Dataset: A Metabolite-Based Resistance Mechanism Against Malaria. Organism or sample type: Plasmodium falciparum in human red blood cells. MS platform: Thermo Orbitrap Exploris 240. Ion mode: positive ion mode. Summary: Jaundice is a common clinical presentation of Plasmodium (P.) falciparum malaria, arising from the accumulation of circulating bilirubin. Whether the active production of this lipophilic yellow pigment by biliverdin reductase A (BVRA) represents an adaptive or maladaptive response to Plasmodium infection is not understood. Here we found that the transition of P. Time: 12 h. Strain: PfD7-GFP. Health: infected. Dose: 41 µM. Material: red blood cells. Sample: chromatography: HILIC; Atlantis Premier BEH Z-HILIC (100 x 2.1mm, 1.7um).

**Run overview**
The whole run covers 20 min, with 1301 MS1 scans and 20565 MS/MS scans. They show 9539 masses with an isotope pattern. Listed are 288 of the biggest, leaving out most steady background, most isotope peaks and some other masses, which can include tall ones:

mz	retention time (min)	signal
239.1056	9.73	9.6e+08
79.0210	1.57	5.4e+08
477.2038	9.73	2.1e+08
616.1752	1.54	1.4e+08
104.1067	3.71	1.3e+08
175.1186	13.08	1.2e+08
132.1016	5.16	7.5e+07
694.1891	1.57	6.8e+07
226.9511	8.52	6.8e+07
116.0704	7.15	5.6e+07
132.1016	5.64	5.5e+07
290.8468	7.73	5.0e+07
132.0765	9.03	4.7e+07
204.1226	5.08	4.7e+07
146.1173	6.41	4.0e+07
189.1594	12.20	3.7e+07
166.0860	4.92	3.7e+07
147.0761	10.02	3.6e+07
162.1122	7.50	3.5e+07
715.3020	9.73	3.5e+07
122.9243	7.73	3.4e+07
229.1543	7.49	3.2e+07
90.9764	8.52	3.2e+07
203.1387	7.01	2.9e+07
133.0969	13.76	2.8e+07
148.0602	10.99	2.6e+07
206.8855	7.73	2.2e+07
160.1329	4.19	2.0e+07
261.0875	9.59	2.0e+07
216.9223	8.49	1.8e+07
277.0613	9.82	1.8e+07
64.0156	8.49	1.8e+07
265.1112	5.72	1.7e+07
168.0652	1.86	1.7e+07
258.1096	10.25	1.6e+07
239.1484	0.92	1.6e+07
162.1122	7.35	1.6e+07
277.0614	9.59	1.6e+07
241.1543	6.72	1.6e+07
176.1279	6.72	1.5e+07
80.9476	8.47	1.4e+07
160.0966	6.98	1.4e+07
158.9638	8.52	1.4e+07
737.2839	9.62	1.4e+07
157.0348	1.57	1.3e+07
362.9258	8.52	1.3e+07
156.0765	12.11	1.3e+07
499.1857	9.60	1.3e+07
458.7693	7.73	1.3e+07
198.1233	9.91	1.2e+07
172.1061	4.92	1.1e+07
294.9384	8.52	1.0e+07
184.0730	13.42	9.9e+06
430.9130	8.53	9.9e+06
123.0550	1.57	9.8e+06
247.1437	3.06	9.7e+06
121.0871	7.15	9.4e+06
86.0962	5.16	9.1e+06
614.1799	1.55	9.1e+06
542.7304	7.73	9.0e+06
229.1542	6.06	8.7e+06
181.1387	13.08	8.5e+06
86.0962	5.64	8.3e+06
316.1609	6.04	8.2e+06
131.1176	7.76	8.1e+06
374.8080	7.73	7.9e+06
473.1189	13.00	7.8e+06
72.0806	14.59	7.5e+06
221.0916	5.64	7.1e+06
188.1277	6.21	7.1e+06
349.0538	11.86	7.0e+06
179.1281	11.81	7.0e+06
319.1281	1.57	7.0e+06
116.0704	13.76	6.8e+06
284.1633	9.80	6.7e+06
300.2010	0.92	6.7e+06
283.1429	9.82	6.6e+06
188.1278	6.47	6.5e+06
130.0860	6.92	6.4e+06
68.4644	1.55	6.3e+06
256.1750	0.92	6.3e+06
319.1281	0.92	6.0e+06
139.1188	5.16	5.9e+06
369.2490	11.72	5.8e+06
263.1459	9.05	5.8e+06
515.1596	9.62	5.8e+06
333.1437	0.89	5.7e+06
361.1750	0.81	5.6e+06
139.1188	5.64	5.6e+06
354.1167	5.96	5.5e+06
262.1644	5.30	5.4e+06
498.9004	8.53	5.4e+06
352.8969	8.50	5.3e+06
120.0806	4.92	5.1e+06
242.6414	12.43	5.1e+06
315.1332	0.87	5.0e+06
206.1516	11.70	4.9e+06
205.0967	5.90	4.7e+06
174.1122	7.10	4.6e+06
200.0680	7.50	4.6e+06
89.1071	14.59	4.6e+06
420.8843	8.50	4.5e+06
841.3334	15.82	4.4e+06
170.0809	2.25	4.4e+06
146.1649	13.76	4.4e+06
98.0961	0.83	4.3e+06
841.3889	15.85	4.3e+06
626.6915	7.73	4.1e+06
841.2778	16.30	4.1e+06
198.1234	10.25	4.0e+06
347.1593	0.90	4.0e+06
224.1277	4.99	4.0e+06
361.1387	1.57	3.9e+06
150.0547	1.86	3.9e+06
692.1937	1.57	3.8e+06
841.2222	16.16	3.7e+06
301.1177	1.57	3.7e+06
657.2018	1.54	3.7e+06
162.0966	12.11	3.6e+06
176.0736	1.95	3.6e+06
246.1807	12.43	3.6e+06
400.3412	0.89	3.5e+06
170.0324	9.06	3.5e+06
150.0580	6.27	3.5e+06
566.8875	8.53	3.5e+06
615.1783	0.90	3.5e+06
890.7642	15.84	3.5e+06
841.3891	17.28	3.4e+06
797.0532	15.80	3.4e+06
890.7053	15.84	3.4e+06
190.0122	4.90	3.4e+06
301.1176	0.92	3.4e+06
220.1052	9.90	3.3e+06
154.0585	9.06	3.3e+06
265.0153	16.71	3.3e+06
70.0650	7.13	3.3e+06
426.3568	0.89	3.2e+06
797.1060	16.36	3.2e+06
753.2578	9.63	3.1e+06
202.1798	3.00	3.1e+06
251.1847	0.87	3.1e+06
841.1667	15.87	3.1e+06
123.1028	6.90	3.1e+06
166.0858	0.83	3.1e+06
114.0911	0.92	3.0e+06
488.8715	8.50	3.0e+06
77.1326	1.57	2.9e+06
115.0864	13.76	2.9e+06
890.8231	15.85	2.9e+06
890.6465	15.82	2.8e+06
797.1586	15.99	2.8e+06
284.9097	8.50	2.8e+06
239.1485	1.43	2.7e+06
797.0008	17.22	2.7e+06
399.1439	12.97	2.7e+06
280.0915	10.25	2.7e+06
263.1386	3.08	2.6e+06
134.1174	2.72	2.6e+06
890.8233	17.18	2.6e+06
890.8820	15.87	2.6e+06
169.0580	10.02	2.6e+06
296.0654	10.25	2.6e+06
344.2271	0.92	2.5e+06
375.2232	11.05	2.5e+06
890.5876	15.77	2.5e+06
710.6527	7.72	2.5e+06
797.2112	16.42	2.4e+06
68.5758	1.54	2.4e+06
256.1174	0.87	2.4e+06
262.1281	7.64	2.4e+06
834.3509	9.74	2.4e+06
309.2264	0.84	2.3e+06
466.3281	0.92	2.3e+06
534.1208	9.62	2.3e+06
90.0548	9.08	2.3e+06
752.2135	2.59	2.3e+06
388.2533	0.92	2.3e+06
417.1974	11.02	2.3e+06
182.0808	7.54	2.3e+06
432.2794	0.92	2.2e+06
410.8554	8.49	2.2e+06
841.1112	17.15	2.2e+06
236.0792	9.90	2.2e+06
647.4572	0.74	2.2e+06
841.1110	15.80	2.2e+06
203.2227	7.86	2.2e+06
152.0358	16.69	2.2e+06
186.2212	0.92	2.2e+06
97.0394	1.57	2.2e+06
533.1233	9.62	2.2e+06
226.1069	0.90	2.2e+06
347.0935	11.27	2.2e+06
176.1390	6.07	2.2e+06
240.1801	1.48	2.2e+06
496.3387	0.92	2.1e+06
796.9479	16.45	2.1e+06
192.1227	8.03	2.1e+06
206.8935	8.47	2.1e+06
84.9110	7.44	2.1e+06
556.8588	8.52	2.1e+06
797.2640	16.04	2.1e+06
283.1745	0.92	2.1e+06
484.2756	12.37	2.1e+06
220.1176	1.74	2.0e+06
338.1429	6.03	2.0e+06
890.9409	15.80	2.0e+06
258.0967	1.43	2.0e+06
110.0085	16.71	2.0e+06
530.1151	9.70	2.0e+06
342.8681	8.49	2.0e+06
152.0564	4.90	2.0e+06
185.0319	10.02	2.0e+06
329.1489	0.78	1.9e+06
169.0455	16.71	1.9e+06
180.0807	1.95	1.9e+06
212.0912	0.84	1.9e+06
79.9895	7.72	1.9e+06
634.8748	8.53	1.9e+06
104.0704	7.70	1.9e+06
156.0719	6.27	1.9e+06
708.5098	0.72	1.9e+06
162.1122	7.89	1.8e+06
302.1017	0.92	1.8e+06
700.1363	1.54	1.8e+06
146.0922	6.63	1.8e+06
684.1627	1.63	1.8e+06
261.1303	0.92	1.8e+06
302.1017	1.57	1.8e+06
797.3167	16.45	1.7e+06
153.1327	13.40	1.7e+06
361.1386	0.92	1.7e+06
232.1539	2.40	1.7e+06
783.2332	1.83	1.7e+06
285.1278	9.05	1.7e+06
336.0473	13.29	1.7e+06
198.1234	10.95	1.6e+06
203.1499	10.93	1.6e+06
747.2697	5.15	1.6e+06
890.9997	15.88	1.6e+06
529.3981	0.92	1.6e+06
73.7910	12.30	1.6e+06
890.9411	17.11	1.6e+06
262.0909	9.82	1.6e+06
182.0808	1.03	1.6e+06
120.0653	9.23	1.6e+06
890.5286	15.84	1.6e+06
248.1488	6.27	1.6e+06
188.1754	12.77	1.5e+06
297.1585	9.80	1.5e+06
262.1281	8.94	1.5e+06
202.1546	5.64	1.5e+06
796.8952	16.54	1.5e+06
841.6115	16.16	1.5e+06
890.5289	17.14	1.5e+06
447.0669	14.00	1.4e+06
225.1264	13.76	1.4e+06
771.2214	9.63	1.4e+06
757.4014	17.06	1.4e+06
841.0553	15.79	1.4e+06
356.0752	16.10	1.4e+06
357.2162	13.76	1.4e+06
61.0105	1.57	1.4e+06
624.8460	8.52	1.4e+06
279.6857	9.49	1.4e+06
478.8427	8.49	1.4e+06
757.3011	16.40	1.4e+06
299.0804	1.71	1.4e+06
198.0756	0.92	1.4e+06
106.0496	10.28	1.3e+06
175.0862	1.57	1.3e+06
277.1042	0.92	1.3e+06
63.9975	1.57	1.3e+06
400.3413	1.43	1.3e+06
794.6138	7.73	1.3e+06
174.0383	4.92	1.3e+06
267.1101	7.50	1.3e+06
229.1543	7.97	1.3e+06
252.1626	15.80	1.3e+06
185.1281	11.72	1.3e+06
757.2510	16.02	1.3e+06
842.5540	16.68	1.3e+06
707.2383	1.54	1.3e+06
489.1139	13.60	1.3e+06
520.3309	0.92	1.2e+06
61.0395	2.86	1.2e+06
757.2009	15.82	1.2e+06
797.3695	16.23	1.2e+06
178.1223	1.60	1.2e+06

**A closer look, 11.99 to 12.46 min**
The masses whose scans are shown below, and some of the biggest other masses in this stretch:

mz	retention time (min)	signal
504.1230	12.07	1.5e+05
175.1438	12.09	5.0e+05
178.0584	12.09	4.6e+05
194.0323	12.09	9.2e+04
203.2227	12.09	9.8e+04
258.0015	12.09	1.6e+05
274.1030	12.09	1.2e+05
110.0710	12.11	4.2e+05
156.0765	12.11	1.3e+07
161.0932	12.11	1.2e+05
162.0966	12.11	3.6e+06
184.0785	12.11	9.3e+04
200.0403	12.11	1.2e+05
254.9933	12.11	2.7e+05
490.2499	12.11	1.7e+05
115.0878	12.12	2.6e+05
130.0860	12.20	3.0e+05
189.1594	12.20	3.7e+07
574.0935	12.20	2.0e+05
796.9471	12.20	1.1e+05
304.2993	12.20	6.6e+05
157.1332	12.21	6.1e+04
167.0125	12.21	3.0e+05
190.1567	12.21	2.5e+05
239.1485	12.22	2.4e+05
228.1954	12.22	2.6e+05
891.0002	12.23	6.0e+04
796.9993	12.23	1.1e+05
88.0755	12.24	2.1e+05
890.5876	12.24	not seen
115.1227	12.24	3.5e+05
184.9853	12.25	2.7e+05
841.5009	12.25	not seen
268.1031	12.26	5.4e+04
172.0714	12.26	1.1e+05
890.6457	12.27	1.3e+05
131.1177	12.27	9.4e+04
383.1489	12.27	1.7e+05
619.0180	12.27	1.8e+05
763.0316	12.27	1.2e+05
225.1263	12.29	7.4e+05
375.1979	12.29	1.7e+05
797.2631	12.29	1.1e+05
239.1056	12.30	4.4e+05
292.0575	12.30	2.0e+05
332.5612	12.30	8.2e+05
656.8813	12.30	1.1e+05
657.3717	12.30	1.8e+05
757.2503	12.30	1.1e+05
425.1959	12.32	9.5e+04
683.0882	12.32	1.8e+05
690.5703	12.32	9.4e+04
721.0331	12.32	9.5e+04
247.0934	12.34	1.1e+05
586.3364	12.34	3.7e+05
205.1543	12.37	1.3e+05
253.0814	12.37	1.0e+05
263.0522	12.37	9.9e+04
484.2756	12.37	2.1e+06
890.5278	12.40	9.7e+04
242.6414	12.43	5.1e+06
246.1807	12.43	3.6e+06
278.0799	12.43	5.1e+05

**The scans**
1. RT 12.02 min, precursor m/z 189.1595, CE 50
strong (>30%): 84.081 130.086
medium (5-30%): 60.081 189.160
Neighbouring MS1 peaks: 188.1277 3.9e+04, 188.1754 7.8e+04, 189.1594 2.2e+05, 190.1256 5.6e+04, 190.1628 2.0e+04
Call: The ion is C9H21N2O2+. Confidence 1.00.
Peak assignments:
  189.160: precursor
  130.086: C6H12NO2+ (loss of C3H9N)
  84.081: C5H10N+ (loss of C4H11NO2)
  60.081: C3H10N+ (loss of C6H11NO2)

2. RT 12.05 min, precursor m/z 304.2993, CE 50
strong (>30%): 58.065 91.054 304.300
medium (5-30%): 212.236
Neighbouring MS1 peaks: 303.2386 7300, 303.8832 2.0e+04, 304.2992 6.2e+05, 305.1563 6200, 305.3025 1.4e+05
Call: [M]+ of C21H38N: Benzododecinium, CCCCCCCCCCCC[N+](C)(C)Cc1ccccc1, or an isomer much like it. Confidence 0.97. Likely class: Benzene and substituted derivatives.
Peak assignments:
  304.300: precursor
  212.236: C14H30N+ (loss of C7H8)
  91.054: C7H7+
  58.065: C3H8N+

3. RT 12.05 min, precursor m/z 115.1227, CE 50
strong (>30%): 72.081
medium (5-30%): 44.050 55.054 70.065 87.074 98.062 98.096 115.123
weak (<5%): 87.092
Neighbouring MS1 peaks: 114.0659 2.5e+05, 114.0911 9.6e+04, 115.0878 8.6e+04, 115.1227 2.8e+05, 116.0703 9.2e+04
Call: Likely formula C6H14N2 ([M+H]+, ion C6H15N2+). Confidence 0.74.
Candidates for C6H14N2 [M+H]+, with the chance of each:
  2,4,5-trimethylimidazolidine, CC1NC(C)C(C)N1 0.05
  2-methyl-1,3-diazepane, CC1NCCCCN1 0.04
  N'-ethenylbutane-1,4-diamine, C=CNCCCCN 0.04
  2-(aziridin-1-yl)-2-methylpropan-1-amine, CC(C)(CN)N1CC1 0.03
  other 0.84
Peak assignments:
  115.123: precursor
  98.096: C6H12N+ (loss of NH3)
  72.081: C4H10N+ (loss of C2H5N)
  70.065: C4H8N+ (loss of C2H7N)
  55.054: C4H7+ (loss of C2H8N2)
  44.050: C2H6N+ (loss of C4H9N)

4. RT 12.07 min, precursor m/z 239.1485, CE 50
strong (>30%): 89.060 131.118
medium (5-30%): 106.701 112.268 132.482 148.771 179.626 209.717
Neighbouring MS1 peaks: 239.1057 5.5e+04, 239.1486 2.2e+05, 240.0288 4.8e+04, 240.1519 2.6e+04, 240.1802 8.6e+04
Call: The ion is C10H23O6+. A better scan would help confirm this. Some main peaks are unassigned, so the spectrum may be mixed.

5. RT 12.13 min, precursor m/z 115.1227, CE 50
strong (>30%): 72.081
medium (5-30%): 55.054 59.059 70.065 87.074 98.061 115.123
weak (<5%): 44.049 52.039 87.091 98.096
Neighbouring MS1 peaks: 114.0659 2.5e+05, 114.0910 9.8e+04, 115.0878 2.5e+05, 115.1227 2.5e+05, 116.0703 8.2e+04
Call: Likely formula C6H14N2 ([M+H]+, ion C6H15N2+). Confidence 0.72. The spectrum may be mixed.
Candidates for C6H14N2 [M+H]+, with the chance of each:
  2,4,5-trimethylimidazolidine, CC1NC(C)C(C)N1 0.05
  2-methyl-1,3-diazepane, CC1NCCCCN1 0.04
  N'-ethenylbutane-1,4-diamine, C=CNCCCCN 0.04
  2-(aziridin-1-yl)-2-methylpropan-1-amine, CC(C)(CN)N1CC1 0.03
  other 0.84
Peak assignments:
  115.123: precursor
  98.096: C6H12N+ (loss of NH3)
  72.081: C4H10N+ (loss of C2H5N)
  70.065: C4H8N+ (loss of C2H7N)
  59.059: C2H7N2+ (loss of C4H8)
  55.054: C4H7+ (loss of C2H8N2)
  44.049: C2H6N+ (loss of C4H9N)

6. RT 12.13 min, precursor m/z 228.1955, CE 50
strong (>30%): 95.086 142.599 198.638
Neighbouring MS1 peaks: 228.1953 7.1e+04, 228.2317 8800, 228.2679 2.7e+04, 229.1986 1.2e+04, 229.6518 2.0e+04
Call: The ion is C13H26NO2+. A better scan would help confirm this.

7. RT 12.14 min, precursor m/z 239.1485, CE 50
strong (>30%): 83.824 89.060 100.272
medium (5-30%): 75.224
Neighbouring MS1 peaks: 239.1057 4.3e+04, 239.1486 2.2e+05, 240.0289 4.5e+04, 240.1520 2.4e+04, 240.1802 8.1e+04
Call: The ion is C10H23O6+. A better scan would help confirm this. Confidence 0.94.
Candidates for C10H22O6 [M+H]+, with the chance of each:
  pentaethylene glycol, OCCOCCOCCOCCOCCO 0.42
  other 0.58
Peak assignments:
  89.060: C4H9O2+ (loss of C6H14O4)

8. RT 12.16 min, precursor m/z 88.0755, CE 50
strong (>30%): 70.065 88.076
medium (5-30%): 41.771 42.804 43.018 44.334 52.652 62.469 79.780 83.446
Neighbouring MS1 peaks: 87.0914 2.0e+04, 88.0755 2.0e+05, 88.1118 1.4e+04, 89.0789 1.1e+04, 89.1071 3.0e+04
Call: Likely formula C4H9NO ([M+H]+, ion C4H10NO+). Confidence 0.88.
Candidates for C4H9NO [M+H]+, with the chance of each:
  Dimethylacetamide, CC(=O)N(C)C 0.12
  3-aminobutan-2-one, CC(=O)C(C)N 0.07
  pyrrolidin-3-ol, OC1CCNC1 0.04
  2-(1-Aziridinyl)ethanol, OCCN1CC1 0.03
  other 0.74
Peak assignments:
  88.076: precursor
  70.065: C4H8N+ (loss of H2O)
  43.018: C2H3O+ (loss of C2H7N)

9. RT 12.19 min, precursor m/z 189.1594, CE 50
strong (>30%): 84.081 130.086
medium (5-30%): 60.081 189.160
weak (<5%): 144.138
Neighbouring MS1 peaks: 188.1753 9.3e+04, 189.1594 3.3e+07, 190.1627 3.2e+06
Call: The ion is C9H21N2O2+. Confidence 1.00.
Peak assignments:
  189.160: precursor
  130.086: C6H12NO2+ (loss of C3H9N)
  84.081: C5H10N+ (loss of C4H11NO2)
  60.081: C3H10N+ (loss of C6H11NO2)

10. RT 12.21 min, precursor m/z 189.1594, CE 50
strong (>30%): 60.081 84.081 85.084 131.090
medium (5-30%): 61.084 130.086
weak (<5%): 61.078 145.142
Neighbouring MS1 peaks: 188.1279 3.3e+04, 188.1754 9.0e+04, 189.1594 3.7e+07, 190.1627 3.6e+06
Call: The ion is C9H21N2O2+. Some main peaks are unassigned, so the spectrum may be mixed.

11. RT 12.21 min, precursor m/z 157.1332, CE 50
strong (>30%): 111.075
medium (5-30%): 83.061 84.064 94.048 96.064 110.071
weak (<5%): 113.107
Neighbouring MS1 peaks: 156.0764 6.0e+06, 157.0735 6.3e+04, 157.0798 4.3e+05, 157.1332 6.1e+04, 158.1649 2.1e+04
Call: The ion is C8H17N2O+. A better scan would help confirm this. Some main peaks are unassigned, so the spectrum may be mixed. The spectrum may be mixed.

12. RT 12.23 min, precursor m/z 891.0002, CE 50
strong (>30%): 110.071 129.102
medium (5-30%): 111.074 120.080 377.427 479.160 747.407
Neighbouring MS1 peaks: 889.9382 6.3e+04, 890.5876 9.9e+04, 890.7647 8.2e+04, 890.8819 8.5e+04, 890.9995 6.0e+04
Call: Low-mass fragments fit 129.102 C6H13N2O+, 120.080 C8H10N+, 110.071 C5H8N3+. The spectrum may be mixed.

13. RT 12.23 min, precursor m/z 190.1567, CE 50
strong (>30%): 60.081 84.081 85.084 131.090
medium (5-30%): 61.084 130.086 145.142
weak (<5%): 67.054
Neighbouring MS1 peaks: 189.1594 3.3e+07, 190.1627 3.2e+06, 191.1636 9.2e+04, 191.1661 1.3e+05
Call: Low-mass fragments fit 130.086 C6H12NO2+, 84.081 C5H10N+, 60.081 C3H10N+. The spectrum may be mixed.

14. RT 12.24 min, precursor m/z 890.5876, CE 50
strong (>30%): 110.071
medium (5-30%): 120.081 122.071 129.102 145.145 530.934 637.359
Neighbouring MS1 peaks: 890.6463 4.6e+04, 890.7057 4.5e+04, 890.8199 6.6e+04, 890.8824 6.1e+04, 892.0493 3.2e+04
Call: Low-mass fragments fit 145.145 C6H17N4+, 129.102 C6H13N2O+, 122.071 C6H8N3+, 120.081 C8H10N+, 110.071 C5H8N3+.

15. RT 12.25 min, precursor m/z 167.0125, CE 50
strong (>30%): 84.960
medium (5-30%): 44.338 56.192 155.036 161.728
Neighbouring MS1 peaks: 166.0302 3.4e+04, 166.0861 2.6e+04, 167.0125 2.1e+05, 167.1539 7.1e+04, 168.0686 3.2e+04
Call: Reads as calcium adduct ion (CaC5H7N2O2+). A better scan would help confirm this. Confidence 0.87.

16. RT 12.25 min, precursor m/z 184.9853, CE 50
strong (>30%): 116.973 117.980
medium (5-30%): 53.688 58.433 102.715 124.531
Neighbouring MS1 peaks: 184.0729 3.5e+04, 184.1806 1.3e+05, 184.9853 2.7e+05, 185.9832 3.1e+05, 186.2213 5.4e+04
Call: Likely inorganic or metal-containing ion. A better scan would help confirm this. Confidence 0.78.

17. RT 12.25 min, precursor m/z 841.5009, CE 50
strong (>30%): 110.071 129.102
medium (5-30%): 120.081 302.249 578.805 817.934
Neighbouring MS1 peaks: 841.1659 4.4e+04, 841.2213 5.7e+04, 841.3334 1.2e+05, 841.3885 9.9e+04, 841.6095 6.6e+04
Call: Low-mass fragments fit 129.102 C6H13N2O+, 110.071 C5H8N3+.

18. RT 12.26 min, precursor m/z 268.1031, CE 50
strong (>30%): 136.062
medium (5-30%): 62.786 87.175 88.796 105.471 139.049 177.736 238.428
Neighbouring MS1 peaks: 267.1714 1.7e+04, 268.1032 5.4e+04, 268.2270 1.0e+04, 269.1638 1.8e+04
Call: Tentatively Adenosine, Nc1ncnc2c1ncn2C1OC(CO)C(O)C1O (C10H13N5O4, [M+H]+). Confidence 0.51.
Candidates for C10H13N5O4 [M+H]+, with the chance of each:
  Adenosine, Nc1ncnc2c1ncn2C1OC(CO)C(O)C1O 0.51
  other 0.49
Peak assignments:
  136.062: C5H6N5+ (loss of C5H8O4)

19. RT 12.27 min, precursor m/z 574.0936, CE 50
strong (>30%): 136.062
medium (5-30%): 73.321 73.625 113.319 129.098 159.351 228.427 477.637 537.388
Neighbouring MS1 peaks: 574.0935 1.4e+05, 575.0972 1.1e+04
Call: [M+H]+ of C16H25N5O14P2; a weak lead is CC1OC(OP(=O)(O)OP(=O)(O)OCC2OC(n3cnc4c(N)ncnc43)C(O)C2O)C(O)C(O)C1O or something close to it. Confidence 0.51.
Candidates for C16H25N5O14P2 [M+H]+, with the chance of each:
  CC1OC(OP(=O)(O)OP(=O)(O)OCC2OC(n3cnc4c(N)ncnc43)C(O)C2O)C(O)C(O)C1O 0.37
  Nc1ncnc2c1ncn2C1OC(COP(=O)(O)OP(=O)(O)C2OC(CO)C(O)C(O)C2O)C(O)C1O 0.06
  other 0.57
Peak assignments:
  136.062: C5H6N5+

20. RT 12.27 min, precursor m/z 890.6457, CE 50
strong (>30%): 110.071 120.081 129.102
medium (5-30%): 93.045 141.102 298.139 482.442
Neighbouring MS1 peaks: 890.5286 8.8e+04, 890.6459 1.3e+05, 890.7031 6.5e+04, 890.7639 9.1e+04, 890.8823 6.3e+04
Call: Low-mass fragments fit 141.102 C7H13N2O+, 129.102 C6H13N2O+, 120.081 C8H10N+, 110.071 C5H8N3+, 93.045 C5H5N2+. The spectrum may be mixed.

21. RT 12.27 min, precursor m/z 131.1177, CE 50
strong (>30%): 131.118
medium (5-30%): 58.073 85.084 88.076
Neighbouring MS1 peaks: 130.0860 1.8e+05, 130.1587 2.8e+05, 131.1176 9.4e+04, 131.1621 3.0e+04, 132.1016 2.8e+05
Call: Tentative composition C6H15N2O+.

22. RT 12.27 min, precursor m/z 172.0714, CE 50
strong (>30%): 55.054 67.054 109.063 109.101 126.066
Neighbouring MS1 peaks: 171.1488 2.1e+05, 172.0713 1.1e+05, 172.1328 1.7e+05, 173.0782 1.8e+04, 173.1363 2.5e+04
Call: Likely formula C6H9N3O3 ([M+H]+, ion C6H10N3O3+). Confidence 0.75. The spectrum may be mixed.
Candidates for C6H9N3O3 [M+H]+, with the chance of each:
  2-amino-3-(1-hydroxyimidazol-4-yl)propanoic acid, NC(Cc1cn(O)cn1)C(=O)O 0.05
  2-amino-3-(3-hydroxyimidazol-4-yl)propanoic acid, NC(Cc1cncn1O)C(=O)O 0.04
  2-amino-3-(4-hydroxy-1H-imidazol-5-yl)propanoic acid, NC(Cc1[nH]cnc1O)C(=O)O 0.04
  other 0.87
Peak assignments:
  126.066: C5H8N3O+ (loss of CH2O2)
  109.063: C5H7N3+•
  67.054: C5H7+ (loss of CH3N3O3)
  55.054: C4H7+ (loss of C2H3N3O3)

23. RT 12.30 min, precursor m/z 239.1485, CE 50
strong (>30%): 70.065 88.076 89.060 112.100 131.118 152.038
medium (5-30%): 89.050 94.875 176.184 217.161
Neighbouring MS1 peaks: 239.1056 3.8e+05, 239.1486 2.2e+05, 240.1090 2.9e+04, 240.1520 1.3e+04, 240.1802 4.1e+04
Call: Low-mass fragments fit 131.118 C6H15N2O+, 89.060 C4H9O2+, 88.076 C4H10NO+, 70.065 C4H8N+. The spectrum may be mixed.

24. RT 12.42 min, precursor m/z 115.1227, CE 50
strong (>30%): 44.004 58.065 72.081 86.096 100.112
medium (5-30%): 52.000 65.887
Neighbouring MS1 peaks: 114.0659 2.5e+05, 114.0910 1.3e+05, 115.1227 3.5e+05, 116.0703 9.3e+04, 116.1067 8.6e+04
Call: The ion is C6H15N2+. Confidence 1.00.
Peak assignments:
  86.096: C5H12N+ (loss of CH3N)
  72.081: C4H10N+ (loss of C2H5N)
  58.065: C3H8N+ (loss of C3H7N)

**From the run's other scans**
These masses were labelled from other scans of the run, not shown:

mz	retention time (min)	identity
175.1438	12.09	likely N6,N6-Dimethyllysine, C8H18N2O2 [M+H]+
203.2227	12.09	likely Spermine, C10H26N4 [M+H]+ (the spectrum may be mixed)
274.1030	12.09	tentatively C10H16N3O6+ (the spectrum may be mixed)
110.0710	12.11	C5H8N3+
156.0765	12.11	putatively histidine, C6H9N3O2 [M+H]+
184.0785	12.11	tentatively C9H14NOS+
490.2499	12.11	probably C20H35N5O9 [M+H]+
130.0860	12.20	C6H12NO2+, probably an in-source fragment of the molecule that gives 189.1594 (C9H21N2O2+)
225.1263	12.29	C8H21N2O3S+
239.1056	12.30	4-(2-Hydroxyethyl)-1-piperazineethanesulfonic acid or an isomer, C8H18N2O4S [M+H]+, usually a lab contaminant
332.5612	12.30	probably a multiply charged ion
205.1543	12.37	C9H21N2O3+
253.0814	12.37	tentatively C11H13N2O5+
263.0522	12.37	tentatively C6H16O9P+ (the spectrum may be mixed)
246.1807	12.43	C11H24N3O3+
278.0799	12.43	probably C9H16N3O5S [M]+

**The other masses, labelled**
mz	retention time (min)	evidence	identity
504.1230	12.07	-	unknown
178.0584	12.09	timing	probably [M+Na]+ of the molecule that gives 156.0765 (putatively histidine)
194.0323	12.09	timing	probably [M+K]+ of the molecule that gives 156.0765 (putatively histidine)
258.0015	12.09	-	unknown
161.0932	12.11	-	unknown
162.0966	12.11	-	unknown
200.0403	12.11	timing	probably [M+2Na-H]+ of the molecule that gives 156.0765 (putatively histidine)
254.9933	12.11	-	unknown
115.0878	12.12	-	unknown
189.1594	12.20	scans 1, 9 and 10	C9H21N2O2+
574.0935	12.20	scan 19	tentatively CC1OC(OP(=O)(O)OP(=O)(O)OCC2OC(n3cnc4c(N)ncnc43)C(O)C2O)C(O)C(O)C1O or an isomer, C16H25N5O14P2 [M+H]+
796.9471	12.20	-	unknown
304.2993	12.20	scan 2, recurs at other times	Benzododecinium or an isomer, C21H38N [M]+, usually a lab contaminant (perhaps background, or a peak's tail)
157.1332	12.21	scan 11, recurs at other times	probably C8H17N2O+ (the spectrum may be mixed) (perhaps background, or a peak's tail)
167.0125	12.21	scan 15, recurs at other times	probably a calcium adduct ion (perhaps background, or a peak's tail)
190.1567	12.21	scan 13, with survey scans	probably an isotope peak of 189.1594
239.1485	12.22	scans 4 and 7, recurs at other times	probably C10H23O6+ (the spectrum may be mixed) (perhaps background, or a peak's tail)
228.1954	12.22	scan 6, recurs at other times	probably C13H26NO2+ (perhaps background, or a peak's tail)
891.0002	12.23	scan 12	unknown
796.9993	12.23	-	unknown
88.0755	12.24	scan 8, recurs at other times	probably C4H9NO [M+H]+ (perhaps background, or a peak's tail)
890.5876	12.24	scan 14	unknown
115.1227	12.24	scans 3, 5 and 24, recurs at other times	probably C6H14N2 [M+H]+ (perhaps background, or a peak's tail)
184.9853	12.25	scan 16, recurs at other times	probably an inorganic or metal-containing ion (perhaps background, or a peak's tail)
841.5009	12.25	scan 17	unknown
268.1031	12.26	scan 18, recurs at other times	tentatively Adenosine, C10H13N5O4 [M+H]+ (perhaps background, or a peak's tail)
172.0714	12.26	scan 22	probably C6H9N3O3 [M+H]+ (the spectrum may be mixed)
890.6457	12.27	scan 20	unknown
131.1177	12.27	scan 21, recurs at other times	tentatively C6H15N2O+ (perhaps background, or a peak's tail)
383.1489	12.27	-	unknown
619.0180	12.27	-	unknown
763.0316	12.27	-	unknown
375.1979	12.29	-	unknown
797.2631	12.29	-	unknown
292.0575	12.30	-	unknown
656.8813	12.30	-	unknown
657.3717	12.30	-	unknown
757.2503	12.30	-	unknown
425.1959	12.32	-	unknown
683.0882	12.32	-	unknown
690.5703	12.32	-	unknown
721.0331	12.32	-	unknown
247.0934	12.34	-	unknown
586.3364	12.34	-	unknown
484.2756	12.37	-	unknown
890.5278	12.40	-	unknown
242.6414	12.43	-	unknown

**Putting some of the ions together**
- At 12.11 min, 4 masses probably come from one molecule, putatively histidine (C6H9N3O2): 156.0765 [M+H]+, 178.0584 [M+Na]+, 194.0323 [M+K]+ and 200.0403 [M+2Na-H]+.